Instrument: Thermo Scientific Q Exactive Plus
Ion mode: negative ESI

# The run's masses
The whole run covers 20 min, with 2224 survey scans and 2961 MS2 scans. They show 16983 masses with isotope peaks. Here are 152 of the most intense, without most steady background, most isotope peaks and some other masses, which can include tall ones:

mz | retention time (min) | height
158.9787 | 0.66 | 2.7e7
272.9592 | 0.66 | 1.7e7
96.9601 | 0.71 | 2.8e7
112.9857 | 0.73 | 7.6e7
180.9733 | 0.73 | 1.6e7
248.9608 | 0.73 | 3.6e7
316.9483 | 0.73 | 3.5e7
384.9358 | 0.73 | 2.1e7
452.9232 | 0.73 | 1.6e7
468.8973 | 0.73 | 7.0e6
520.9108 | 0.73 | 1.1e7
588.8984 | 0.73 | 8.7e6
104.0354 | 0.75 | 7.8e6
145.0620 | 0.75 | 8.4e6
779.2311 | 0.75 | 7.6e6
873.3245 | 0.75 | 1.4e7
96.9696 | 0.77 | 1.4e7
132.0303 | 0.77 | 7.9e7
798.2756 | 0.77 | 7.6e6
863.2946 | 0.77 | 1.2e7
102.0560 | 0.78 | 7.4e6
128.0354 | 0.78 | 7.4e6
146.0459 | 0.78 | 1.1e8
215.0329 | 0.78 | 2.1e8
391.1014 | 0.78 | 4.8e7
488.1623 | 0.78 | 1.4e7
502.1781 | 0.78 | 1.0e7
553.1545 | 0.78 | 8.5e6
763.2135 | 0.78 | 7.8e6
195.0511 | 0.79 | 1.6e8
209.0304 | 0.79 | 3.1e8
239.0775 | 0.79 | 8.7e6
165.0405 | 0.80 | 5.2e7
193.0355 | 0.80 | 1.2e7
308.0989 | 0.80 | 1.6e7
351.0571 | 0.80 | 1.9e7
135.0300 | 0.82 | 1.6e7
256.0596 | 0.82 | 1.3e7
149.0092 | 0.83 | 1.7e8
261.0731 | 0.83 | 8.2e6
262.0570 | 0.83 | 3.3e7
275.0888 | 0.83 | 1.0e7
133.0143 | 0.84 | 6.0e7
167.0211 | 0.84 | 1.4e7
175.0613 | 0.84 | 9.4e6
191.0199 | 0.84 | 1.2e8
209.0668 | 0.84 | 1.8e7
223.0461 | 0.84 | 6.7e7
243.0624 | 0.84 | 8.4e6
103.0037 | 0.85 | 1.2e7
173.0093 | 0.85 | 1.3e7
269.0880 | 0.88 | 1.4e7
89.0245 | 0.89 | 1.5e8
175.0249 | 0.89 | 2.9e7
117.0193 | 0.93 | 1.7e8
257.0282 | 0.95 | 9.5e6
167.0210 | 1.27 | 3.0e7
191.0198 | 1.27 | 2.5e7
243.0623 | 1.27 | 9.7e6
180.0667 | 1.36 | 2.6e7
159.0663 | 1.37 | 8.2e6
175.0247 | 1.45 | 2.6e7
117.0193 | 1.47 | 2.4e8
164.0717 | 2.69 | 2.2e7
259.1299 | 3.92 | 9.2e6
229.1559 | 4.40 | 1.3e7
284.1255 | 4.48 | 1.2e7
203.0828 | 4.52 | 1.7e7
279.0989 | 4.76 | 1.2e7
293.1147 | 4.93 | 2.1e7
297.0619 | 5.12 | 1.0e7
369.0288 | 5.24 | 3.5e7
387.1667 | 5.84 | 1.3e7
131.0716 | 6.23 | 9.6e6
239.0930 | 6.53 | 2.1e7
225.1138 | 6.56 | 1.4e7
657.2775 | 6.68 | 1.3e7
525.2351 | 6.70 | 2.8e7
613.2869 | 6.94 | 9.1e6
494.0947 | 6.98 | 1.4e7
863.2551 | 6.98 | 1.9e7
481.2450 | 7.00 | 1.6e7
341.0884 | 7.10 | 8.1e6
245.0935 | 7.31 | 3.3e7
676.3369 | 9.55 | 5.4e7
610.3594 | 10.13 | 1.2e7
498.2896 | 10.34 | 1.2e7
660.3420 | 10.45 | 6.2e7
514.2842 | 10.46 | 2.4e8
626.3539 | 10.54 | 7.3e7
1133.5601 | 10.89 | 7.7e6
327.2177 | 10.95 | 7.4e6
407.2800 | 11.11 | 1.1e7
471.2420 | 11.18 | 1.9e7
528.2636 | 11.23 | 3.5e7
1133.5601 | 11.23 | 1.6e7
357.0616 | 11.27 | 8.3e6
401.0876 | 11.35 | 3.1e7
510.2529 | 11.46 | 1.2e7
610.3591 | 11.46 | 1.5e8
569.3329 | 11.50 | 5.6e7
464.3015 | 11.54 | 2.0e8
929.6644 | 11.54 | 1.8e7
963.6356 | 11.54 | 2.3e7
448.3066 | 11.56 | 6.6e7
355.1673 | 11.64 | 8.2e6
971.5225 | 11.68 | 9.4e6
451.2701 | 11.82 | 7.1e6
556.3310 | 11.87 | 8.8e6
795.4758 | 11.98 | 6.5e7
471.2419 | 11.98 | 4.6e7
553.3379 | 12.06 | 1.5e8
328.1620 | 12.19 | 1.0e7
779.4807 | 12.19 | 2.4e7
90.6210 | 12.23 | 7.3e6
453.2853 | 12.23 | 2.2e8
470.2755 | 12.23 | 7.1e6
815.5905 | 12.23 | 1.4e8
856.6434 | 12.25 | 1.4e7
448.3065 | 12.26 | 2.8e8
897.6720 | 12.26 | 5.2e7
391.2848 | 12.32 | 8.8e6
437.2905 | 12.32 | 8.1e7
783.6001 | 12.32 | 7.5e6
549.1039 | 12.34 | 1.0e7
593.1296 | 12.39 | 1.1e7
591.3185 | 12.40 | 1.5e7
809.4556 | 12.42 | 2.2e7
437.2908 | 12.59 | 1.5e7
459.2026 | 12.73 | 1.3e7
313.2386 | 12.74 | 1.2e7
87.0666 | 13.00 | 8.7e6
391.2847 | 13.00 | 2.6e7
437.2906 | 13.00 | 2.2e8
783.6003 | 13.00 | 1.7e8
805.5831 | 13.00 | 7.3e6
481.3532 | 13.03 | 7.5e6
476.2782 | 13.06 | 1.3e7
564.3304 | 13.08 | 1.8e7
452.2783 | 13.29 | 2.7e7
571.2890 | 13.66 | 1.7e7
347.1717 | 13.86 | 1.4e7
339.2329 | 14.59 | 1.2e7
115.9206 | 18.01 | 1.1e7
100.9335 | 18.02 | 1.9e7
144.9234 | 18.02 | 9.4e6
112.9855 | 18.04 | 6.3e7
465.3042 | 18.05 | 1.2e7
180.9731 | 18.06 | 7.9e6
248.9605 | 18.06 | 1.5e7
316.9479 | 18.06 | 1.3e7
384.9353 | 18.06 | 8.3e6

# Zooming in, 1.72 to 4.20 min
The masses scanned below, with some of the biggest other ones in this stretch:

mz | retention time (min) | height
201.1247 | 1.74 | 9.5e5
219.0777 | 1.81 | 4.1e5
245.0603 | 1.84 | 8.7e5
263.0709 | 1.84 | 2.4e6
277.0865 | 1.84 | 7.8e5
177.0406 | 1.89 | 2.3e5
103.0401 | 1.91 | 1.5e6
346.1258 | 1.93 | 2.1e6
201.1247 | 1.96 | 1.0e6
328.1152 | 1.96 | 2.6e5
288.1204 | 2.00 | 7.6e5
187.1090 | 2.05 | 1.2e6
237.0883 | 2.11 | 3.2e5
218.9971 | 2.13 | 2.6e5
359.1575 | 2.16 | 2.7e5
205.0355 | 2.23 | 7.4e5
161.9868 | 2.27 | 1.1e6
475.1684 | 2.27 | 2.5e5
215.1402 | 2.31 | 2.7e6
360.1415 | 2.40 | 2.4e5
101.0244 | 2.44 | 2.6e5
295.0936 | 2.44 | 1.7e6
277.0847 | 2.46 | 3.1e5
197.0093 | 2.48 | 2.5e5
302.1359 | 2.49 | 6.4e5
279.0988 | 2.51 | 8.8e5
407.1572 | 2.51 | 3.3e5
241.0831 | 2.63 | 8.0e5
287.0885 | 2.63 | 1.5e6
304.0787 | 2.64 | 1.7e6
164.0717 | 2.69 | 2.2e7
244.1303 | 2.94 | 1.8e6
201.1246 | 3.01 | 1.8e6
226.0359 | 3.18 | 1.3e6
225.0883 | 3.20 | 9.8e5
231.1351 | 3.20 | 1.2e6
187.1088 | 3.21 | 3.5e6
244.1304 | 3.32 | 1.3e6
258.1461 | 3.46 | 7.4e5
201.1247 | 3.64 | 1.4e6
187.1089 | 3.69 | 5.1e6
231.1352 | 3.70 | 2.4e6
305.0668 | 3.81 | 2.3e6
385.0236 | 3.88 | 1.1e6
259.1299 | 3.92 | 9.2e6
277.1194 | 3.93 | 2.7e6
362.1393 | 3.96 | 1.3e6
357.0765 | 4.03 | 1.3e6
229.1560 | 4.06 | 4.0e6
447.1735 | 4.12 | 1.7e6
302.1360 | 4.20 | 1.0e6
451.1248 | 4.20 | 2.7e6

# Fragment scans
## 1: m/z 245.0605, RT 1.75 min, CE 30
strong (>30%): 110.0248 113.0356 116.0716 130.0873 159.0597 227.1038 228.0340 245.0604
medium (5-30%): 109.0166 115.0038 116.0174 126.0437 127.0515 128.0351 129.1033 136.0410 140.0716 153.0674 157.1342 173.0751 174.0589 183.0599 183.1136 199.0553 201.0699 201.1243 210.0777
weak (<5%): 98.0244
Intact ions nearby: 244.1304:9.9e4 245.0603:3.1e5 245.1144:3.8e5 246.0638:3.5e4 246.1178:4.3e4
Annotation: Ion formula C9H13N2O4S-; adduct and structure open.
Annotated peaks: 98.0244 C4H4NO2- loss of C5H9NO2S; 109.0166 C5H3NO2-•; 110.0248 C5H4NO2- loss of C4H9NO2S; 113.0356 C4H5N2O2- loss of C5H8O2S; 115.0038 C4H3O4- loss of C5H10N2S; 116.0174 C4H6NOS- loss of C5H7NO3; 116.0716 C5H10NO2- loss of C4H3NO2S; 127.0515 C5H7N2O2- loss of C4H6O2S; 128.0351 C5H6NO3- loss of C4H7NOS; 129.1033 C6H13N2O- loss of C3O3S; 130.0873 C6H12NO2- loss of C3HNO2S; 136.0410 C7H6NO2- loss of C2H7NO2S; 140.0716 C7H10NO2- loss of C2H3NO2S; 153.0674 C7H9N2O2- loss of C2H4O2S; 159.0597 C6H11N2OS- loss of C3H2O3; 173.0751 C7H13N2OS- loss of C2O3; 174.0589 C7H12NO2S- loss of C2HNO2; 183.0599 C8H11N2OS- loss of CH2O3; 199.0553 C8H11N2O2S- loss of CH2O2; 201.0699 C8H13N2O2S- loss of CO2; 228.0340 C9H10NO4S- loss of NH3; 245.0604 precursor

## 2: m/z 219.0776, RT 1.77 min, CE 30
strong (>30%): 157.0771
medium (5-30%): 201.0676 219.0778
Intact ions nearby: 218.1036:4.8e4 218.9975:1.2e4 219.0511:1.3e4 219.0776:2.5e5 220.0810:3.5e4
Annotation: Likely formula C11H12N2O3 ([M-H]-, ion C11H11N2O3-).
Ranked candidates for C11H12N2O3 [M-H]-: O=C(O)C1CC2(O)c3ccccc3NC2N1 (0.30); Oxindolylalanine, NC(CC1C(=O)Nc2ccccc21)C(=O)O (0.20); O=C(O)C1CC2c3ccccc3NOC2N1 (0.06); other (0.44)
Annotated peaks: 157.0771 C10H9N2- loss of CH2O3; 201.0676 C11H9N2O2- loss of H2O; 219.0778 precursor

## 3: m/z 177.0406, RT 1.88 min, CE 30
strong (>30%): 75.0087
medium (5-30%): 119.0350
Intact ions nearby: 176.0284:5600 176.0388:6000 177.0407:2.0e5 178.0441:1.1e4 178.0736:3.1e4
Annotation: Ion formula C6H9O6-; adduct and structure open.
Annotated peaks: 75.0087 C2H3O3- loss of C4H6O3; 119.0350 C4H7O4- loss of C2H2O2

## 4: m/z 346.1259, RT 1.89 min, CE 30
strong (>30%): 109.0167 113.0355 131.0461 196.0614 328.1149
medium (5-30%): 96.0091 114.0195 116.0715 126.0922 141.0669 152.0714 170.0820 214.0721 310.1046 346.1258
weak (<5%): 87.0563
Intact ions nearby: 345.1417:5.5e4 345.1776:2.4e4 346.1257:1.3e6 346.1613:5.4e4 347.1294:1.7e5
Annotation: Tentatively Asp-Asp-Val, CC(C)C(NC(=O)C(CC(=O)O)NC(=O)C(N)CC(=O)O)C(=O)O or a related isomer (C13H21N3O8, [M-H]-).
Ranked candidates for C13H21N3O8 [M-H]-: Asp-Asp-Val, CC(C)C(NC(=O)C(CC(=O)O)NC(=O)C(N)CC(=O)O)C(=O)O (0.43); other (0.57)
Annotated peaks: 87.0563 C3H7N2O-; 96.0091 C4H2NO2-; 109.0167 C5H3NO2-•; 113.0355 C4H5N2O2-; 114.0195 C4H4NO3-; 116.0715 C5H10NO2-; 126.0922 C7H12NO-; 131.0461 C4H7N2O3-; 141.0669 C6H9N2O2-; 152.0714 C8H10NO2- loss of C5H10N2O6; 170.0820 C8H12NO3- loss of C5H8N2O5; 196.0614 C9H10NO4- loss of C4H10N2O4; 214.0721 C9H12NO5- loss of C4H8N2O3; 310.1046 C13H16N3O6- loss of 2 H2O; 328.1149 C13H18N3O7- loss of H2O; 346.1258 precursor

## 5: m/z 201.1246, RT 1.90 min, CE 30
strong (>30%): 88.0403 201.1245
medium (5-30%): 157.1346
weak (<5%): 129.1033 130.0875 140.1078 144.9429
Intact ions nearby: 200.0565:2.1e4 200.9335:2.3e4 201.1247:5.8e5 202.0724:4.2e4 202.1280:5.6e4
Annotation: Likely formula C9H18N2O3 ([M-H]-, ion C9H17N2O3-). Class: Carboxylic acids and derivatives.
Annotated peaks: 88.0403 C3H6NO2- loss of C6H11NO; 129.1033 C6H13N2O- loss of C3H4O2; 130.0875 C6H12NO2- loss of C3H5NO; 140.1078 C8H14NO- loss of CH3NO2; 157.1346 C8H17N2O- loss of CO2; 201.1245 precursor

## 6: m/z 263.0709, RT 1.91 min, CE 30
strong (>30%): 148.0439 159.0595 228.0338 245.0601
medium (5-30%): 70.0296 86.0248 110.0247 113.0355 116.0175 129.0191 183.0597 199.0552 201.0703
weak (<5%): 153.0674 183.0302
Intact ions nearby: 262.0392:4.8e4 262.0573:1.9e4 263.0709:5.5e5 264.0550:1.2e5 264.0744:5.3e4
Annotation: Likely formula C9H16N2O5S ([M-H]-, ion C9H15N2O5S-). Class: Carboxylic acids and derivatives.
Ranked candidates for C9H16N2O5S [M-H]-: Asp-Met, CSCCC(NC(=O)C(N)CC(=O)O)C(=O)O (0.48); other (0.52)
Annotated peaks: 70.0296 C3H4NO- loss of C6H11NO4S; 86.0248 C3H4NO2- loss of C6H11NO3S; 110.0247 C5H4NO2- loss of C4H11NO3S; 113.0355 C4H5N2O2- loss of C5H10O3S; 116.0175 C4H6NOS- loss of C5H9NO4; 129.0191 C5H5O4- loss of C4H10N2OS; 148.0439 C5H10NO2S- loss of C4H5NO3; 153.0674 C7H9N2O2- loss of C2H6O3S; 159.0595 C6H11N2OS- loss of C3H4O4; 183.0302 C8H7O5-; 183.0597 C8H11N2OS- loss of CH4O4; 199.0552 C8H11N2O2S- loss of CH2O2 + H2O; 201.0703 C8H13N2O2S- loss of CH2O3; 228.0338 C9H10NO4S- loss of H2O + NH3; 245.0601 C9H13N2O4S- loss of H2O

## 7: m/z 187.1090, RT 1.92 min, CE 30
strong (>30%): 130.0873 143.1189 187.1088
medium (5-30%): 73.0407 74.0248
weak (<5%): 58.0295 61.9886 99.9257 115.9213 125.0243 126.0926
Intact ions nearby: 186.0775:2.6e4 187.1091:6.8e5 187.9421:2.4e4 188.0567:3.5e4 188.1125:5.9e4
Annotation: Tentatively Gly-Leu, CC(C)CC(NC(=O)CN)C(=O)O or a related isomer (C8H16N2O3, [M-H]-). Class: Carboxylic acids and derivatives.
Annotated peaks: 58.0295 C2H4NO- loss of C6H11NO2; 73.0407 C2H5N2O- loss of C6H10O2; 74.0248 C2H4NO2- loss of C6H11NO; 126.0926 C7H12NO- loss of CH3NO2; 130.0873 C6H12NO2- loss of C2H3NO; 143.1189 C7H15N2O- loss of CO2; 187.1088 precursor

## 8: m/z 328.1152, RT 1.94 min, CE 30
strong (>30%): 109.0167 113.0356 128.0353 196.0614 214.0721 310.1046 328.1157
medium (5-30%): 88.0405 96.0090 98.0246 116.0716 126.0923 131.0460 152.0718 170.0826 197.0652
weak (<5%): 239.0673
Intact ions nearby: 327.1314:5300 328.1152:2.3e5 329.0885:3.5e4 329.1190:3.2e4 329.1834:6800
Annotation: Comes out with scan 4, and the two masses fit one molecule, C13H21N3O8, as [M-H]- there and [M-H-H2O]- here. That would make the ion C13H18N3O7-.
Annotated peaks: 88.0405 C3H6NO2-; 96.0090 C4H2NO2-; 98.0246 C4H4NO2-; 109.0167 C5H3NO2-•; 113.0356 C4H5N2O2-; 116.0716 C5H10NO2-; 126.0923 C7H12NO-; 128.0353 C5H6NO3-; 131.0460 C4H7N2O3- loss of C9H11NO4; 152.0718 C8H10NO2- loss of C5H8N2O5; 170.0826 C8H12NO3- loss of C5H6N2O4; 196.0614 C9H10NO4- loss of C4H8N2O3; 214.0721 C9H12NO5- loss of C4H6N2O2; 239.0673 C10H11N2O5- loss of C3H7NO2; 310.1046 C13H16N3O6- loss of H2O; 328.1157 precursor

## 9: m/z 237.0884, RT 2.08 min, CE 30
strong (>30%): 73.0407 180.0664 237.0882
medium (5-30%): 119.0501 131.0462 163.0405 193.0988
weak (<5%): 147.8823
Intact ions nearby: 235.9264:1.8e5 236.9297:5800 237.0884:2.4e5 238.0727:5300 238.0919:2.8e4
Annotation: [M-H]-, C11H14N2O4, NCC(=O)NC(Cc1ccc(O)cc1)C(=O)O, Gly-Tyr [level 2] A positional isomer or stereoisomer could give the same spectrum. (Organic acids and derivatives > Carboxylic acids and derivatives).
Annotated peaks: 73.0407 C2H5N2O- loss of C9H8O3; 119.0501 C8H7O- loss of C3H6N2O3; 131.0462 C4H7N2O3- loss of C7H6O; 163.0405 C9H7O3- loss of C2H6N2O; 180.0664 C9H10NO3- loss of C2H3NO; 193.0988 C10H13N2O2- loss of CO2; 237.0882 precursor

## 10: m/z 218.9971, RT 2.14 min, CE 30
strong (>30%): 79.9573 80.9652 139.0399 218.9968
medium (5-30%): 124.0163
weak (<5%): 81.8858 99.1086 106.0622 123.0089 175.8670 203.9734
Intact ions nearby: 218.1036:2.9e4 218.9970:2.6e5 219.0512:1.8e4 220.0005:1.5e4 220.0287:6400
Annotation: Likely formula C7H8O6S ([M-H]-, ion C7H7O6S-). Class: Organic sulfuric acids and derivatives.
Ranked candidates for C7H8O6S [M-H]-: COc1cc(OS(=O)(=O)O)ccc1O (in silico) (0.13); (4-hydroxy-2-methoxyphenyl) hydrogen sulfate, COc1cc(O)ccc1OS(=O)(=O)O (0.09); 2-methylpyrogallol sulfate, COc1c(O)cccc1OS(=O)(=O)O (0.06); other (0.72)
Annotated peaks: 80.9652 HO3S- loss of C7H6O3; 124.0163 C6H4O3-•; 139.0399 C7H7O3- loss of SO3; 218.9968 precursor

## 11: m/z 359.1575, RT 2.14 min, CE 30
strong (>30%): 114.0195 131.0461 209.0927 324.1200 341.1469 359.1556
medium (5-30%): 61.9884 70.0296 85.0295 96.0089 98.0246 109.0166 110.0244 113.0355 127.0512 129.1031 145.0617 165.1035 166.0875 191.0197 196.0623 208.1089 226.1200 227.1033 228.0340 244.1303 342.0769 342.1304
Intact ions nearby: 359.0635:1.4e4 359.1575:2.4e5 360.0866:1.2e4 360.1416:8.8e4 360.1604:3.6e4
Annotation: Ion formula C14H23N4O7-; adduct and structure open.
Annotated peaks: 70.0296 C3H4NO-; 85.0295 C4H5O2-; 96.0089 C4H2NO2-; 98.0246 C4H4NO2-; 110.0244 C5H4NO2-; 113.0355 C4H5N2O2-; 114.0195 C4H4NO3-; 127.0512 C5H7N2O2-; 129.1031 C6H13N2O-; 131.0461 C4H7N2O3-; 145.0617 C5H9N2O3-; 165.1035 C9H13N2O- loss of C5H10N2O6; 166.0875 C9H12NO2- loss of C5H11N3O5; 191.0197 C6H7O7- loss of C8H16N4; 196.0623 C9H10NO4- loss of C5H13N3O3; 208.1089 C10H14N3O2- loss of C4H9NO5; 209.0927 C10H13N2O3- loss of C4H10N2O4; 226.1200 C10H16N3O3- loss of C4H7NO4; 227.1033 C10H15N2O4- loss of C4H8N2O3; 244.1303 C10H18N3O4- loss of C4H5NO3; 324.1200 C14H18N3O6- loss of H2O + NH3; 341.1469 C14H21N4O6- loss of H2O; 342.1304 C14H20N3O7- loss of NH3; 359.1556 precursor

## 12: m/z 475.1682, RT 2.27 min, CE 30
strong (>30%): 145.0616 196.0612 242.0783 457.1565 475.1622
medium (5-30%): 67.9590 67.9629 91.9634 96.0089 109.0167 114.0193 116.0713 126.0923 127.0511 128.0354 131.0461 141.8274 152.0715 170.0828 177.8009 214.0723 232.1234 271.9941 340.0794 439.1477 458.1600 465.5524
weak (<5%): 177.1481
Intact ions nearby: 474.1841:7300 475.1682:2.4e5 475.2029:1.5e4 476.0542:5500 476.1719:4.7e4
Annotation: Tentative composition C18H27N4O11-.
Annotated peaks: 96.0089 C4H2NO2-; 109.0167 C5H3NO2-•; 114.0193 C4H4NO3-; 116.0713 C5H10NO2-; 126.0923 C7H12NO-; 127.0511 C5H7N2O2-; 128.0354 C5H6NO3-; 131.0461 C4H7N2O3-; 145.0616 C5H9N2O3-; 152.0715 C8H10NO2-; 170.0828 C8H12NO3-; 196.0612 C9H10NO4-; 214.0723 C9H12NO5-; 242.0783 C9H12N3O5-; 340.0794 C13H14N3O8- loss of C5H13NO3; 439.1477 C18H23N4O9- loss of 2 H2O; 457.1565 C18H25N4O10- loss of H2O

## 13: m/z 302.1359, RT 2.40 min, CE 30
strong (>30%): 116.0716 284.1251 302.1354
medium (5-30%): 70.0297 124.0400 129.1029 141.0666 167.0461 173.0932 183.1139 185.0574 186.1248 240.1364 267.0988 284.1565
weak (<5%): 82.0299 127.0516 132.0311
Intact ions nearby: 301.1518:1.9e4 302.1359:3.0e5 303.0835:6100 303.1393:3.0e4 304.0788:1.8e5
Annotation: Tentatively Glu-Gly-Val, CC(C)C(NC(=O)CNC(=O)C(N)CCC(=O)O)C(=O)O or a related isomer (C12H21N3O6, [M-H]-).
Ranked candidates for C12H21N3O6 [M-H]-: Glu-Gly-Val, CC(C)C(NC(=O)CNC(=O)C(N)CCC(=O)O)C(=O)O (0.34); other (0.66)
Annotated peaks: 70.0297 C3H4NO-; 82.0299 C4H4NO-; 116.0716 C5H10NO2- loss of C7H10N2O4; 124.0400 C6H6NO2- loss of C6H14N2O4; 127.0516 C5H7N2O2- loss of C7H13NO4; 129.1029 C6H13N2O- loss of C6H7NO5; 132.0311 C4H6NO4- loss of C8H14N2O2; 141.0666 C6H9N2O2- loss of C6H11NO4; 167.0461 C7H7N2O3- loss of C5H13NO3; 173.0932 C7H13N2O3- loss of C5H7NO3; 183.1139 C9H15N2O2- loss of C3H5NO4; 185.0574 C7H9N2O4- loss of C5H11NO2; 186.1248 C8H16N3O2- loss of C4H4O4; 267.0988 C12H15N2O5- loss of H2O + NH3; 284.1251 C12H18N3O5- loss of H2O; 302.1354 precursor

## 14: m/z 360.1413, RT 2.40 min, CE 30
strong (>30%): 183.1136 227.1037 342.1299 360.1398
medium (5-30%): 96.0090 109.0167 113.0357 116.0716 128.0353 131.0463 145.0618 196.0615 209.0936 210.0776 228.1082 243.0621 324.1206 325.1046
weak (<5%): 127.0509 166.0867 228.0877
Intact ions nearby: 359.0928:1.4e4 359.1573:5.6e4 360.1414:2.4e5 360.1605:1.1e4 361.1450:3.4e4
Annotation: Likely formula C14H23N3O8 ([M-H]-, ion C14H22N3O8-).
Annotated peaks: 96.0090 C4H2NO2-; 109.0167 C5H3NO2-•; 113.0357 C4H5N2O2-; 116.0716 C5H10NO2-; 127.0509 C5H7N2O2-; 128.0353 C5H6NO3-; 131.0463 C4H7N2O3-; 145.0618 C5H9N2O3-; 166.0867 C9H12NO2- loss of C5H10N2O6; 183.1136 C9H15N2O2- loss of C5H7NO6; 196.0615 C9H10NO4- loss of C5H12N2O4; 209.0936 C10H13N2O3- loss of C4H9NO5; 210.0776 C10H12NO4- loss of C4H10N2O4; 227.1037 C10H15N2O4- loss of C4H7NO4; 228.0877 C10H14NO5- loss of C4H8N2O3; 243.0621 C9H11N2O6- loss of C5H11NO2; 324.1206 C14H18N3O6- loss of 2 H2O; 325.1046 C14H17N2O7- loss of H2O + NH3; 342.1299 C14H20N3O7- loss of H2O; 360.1398 precursor

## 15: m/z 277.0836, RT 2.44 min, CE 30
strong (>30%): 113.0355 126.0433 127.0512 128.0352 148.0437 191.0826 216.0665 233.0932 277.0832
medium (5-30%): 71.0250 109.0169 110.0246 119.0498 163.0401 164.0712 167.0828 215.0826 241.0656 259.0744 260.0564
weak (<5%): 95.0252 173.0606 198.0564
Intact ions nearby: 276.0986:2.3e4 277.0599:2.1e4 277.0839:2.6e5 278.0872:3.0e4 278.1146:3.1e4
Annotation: Tentative composition C13H13N2O5-. Class: Carboxylic acids and derivatives.
Annotated peaks: 71.0250 C2H3N2O-; 95.0252 C4H3N2O- loss of C9H10O4; 109.0169 C5H3NO2-•; 110.0246 C5H4NO2- loss of C8H9NO3; 113.0355 C4H5N2O2- loss of C9H8O3; 119.0498 C8H7O- loss of C5H6N2O4; 126.0433 C5H6N2O2-•; 127.0512 C5H7N2O2- loss of C8H6O3; 128.0352 C5H6NO3- loss of C8H7NO2; 163.0401 C9H7O3- loss of C4H6N2O2; 164.0712 C9H10NO2- loss of C4H3NO3; 173.0606 C11H9O2- loss of C2H4N2O3; 191.0826 C10H11N2O2- loss of C3H2O3; 198.0564 C12H8NO2- loss of CH5NO3; 215.0826 C12H11N2O2- loss of CH2O3; 216.0665 C12H10NO3- loss of CH3NO2; 233.0932 C12H13N2O3- loss of CO2; 260.0564 C13H10NO5- loss of NH3; 277.0832 precursor

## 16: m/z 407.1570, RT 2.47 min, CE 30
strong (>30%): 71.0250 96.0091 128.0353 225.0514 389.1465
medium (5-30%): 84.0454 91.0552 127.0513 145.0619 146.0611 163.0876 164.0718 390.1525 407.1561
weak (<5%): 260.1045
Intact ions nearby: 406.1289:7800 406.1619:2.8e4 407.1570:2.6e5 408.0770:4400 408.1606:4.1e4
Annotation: Tentatively Phe-Asp-Gln, NC(=O)CCC(NC(=O)C(CC(=O)O)NC(=O)C(N)Cc1ccccc1)C(=O)O or a related isomer (C18H24N4O7, [M-H]-). Class: Polypeptides.
Ranked candidates for C18H24N4O7 [M-H]-: Phe-Asp-Gln, NC(=O)CCC(NC(=O)C(CC(=O)O)NC(=O)C(N)Cc1ccccc1)C(=O)O (0.36); other (0.64)
Annotated peaks: 71.0250 C2H3N2O-; 84.0454 C4H6NO-; 91.0552 C7H7-; 96.0091 C4H2NO2-; 127.0513 C5H7N2O2-; 128.0353 C5H6NO3-; 145.0619 C5H9N2O3-; 146.0611 C9H8NO-; 163.0876 C9H11N2O-; 164.0718 C9H10NO2-; 225.0514 C9H9N2O5- loss of C9H14N2O2; 260.1045 C13H14N3O3- loss of C5H9NO4; 389.1465 C18H21N4O6- loss of H2O; 407.1561 precursor

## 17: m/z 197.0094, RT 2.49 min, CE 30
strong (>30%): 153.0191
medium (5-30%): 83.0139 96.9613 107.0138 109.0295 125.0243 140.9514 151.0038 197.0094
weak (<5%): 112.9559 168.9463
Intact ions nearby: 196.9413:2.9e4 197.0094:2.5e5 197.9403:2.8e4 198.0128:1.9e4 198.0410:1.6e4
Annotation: Ion formula C8H5O6-; adduct and structure open.
Annotated peaks: 83.0139 C4H3O2- loss of C4H2O4; 109.0295 C6H5O2- loss of C2O4; 125.0243 C6H5O3- loss of C2O3; 153.0191 C7H5O4- loss of CO2; 197.0094 precursor

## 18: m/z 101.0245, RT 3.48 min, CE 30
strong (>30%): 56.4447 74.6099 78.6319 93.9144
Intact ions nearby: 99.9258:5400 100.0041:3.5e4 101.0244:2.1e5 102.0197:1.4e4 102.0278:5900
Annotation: Tentative composition C4H5O3-. Possibly formed in the source. Some main peaks are unassigned, so the spectrum may be mixed.

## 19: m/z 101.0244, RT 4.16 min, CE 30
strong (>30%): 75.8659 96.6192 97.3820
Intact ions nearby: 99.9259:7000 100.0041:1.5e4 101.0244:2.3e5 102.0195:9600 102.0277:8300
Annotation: Tentative composition C4H5O3-. This scan alone may not settle the call. Some main peaks are unassigned, so the spectrum may be mixed.

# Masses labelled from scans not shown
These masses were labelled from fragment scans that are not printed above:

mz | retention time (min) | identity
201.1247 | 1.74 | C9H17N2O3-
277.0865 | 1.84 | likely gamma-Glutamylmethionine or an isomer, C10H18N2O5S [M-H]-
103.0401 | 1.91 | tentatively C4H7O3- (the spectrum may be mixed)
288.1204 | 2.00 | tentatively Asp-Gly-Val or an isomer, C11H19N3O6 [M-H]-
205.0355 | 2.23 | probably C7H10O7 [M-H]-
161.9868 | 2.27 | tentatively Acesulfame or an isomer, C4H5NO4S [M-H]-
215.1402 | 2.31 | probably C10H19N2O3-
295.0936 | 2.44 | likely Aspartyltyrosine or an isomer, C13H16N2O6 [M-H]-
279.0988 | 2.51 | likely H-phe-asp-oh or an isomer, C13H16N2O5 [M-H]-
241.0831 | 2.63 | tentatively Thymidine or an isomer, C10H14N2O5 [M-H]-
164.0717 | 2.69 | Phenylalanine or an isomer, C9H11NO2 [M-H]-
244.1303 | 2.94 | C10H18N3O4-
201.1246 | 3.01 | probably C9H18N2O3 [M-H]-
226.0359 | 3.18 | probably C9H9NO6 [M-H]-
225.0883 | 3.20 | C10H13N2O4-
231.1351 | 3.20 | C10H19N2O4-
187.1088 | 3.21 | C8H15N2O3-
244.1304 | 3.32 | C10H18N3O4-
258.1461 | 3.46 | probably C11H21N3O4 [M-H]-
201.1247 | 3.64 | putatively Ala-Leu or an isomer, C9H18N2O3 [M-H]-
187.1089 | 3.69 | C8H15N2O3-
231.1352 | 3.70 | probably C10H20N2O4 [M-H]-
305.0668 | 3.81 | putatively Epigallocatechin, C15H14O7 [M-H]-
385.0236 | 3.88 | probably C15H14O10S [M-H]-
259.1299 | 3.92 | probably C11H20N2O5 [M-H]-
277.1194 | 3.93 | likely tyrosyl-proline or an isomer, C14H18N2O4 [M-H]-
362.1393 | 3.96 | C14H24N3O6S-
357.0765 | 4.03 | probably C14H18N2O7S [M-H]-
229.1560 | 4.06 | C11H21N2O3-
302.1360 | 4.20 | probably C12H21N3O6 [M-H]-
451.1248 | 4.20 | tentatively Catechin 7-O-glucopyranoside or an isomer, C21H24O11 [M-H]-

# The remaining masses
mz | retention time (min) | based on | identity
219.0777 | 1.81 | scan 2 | probably C11H12N2O3 [M-H]-
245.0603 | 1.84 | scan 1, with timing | probably [M-H-H2O]- of the molecule that gives 263.0709 (C9H16N2O5S)
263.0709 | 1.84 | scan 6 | probably C9H16N2O5S [M-H]-
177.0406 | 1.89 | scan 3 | C6H9O6-
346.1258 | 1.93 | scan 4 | tentatively Asp-Asp-Val or an isomer, C13H21N3O8 [M-H]-
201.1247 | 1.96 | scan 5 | probably C9H18N2O3 [M-H]-
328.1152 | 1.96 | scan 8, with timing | probably [M-H-H2O]- of the molecule that gives 346.1258 (tentatively Asp-Asp-Val or an isomer)
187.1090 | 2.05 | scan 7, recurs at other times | tentatively Gly-Leu or an isomer, C8H16N2O3 [M-H]- (perhaps background, or a peak's tail)
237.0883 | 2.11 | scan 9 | putatively Gly-Tyr, C11H14N2O4 [M-H]-
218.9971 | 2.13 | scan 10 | probably C7H8O6S [M-H]-
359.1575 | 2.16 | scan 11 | C14H23N4O7-
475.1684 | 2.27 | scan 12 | tentatively C18H27N4O11-
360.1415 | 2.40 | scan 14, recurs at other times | probably C14H23N3O8 [M-H]- (perhaps background, or a peak's tail)
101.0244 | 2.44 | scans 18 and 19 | tentatively C4H5O3- (the spectrum may be mixed)
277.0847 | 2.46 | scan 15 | tentatively C13H13N2O5-
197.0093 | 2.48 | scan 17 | C8H5O6-
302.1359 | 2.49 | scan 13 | tentatively Glu-Gly-Val or an isomer, C12H21N3O6 [M-H]-
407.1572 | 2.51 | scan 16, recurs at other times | tentatively Phe-Asp-Gln or an isomer, C18H24N4O7 [M-H]- (perhaps background, or a peak's tail)
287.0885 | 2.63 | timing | probably [M+HCOO]- of the molecule that gives 241.0831 (tentatively Thymidine or an isomer)
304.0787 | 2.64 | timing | probably [M+NO3]- of the molecule that gives 241.0831 (tentatively Thymidine or an isomer)
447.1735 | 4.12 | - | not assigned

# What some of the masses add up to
- At 1.84 min, 2 masses probably come from one molecule, C9H16N2O5S: 263.0709 [M-H]- and 245.0603 [M-H-H2O]-.
- At 1.93 min, 2 masses probably come from one molecule, tentatively Asp-Asp-Val or an isomer (C13H21N3O8): 346.1258 [M-H]- and 328.1152 [M-H-H2O]-.
- At 2.63 min, 3 masses probably come from one molecule, tentatively Thymidine or an isomer (C10H14N2O5): 241.0831 [M-H]-, 287.0885 [M+HCOO]- and 304.0787 [M+NO3]-.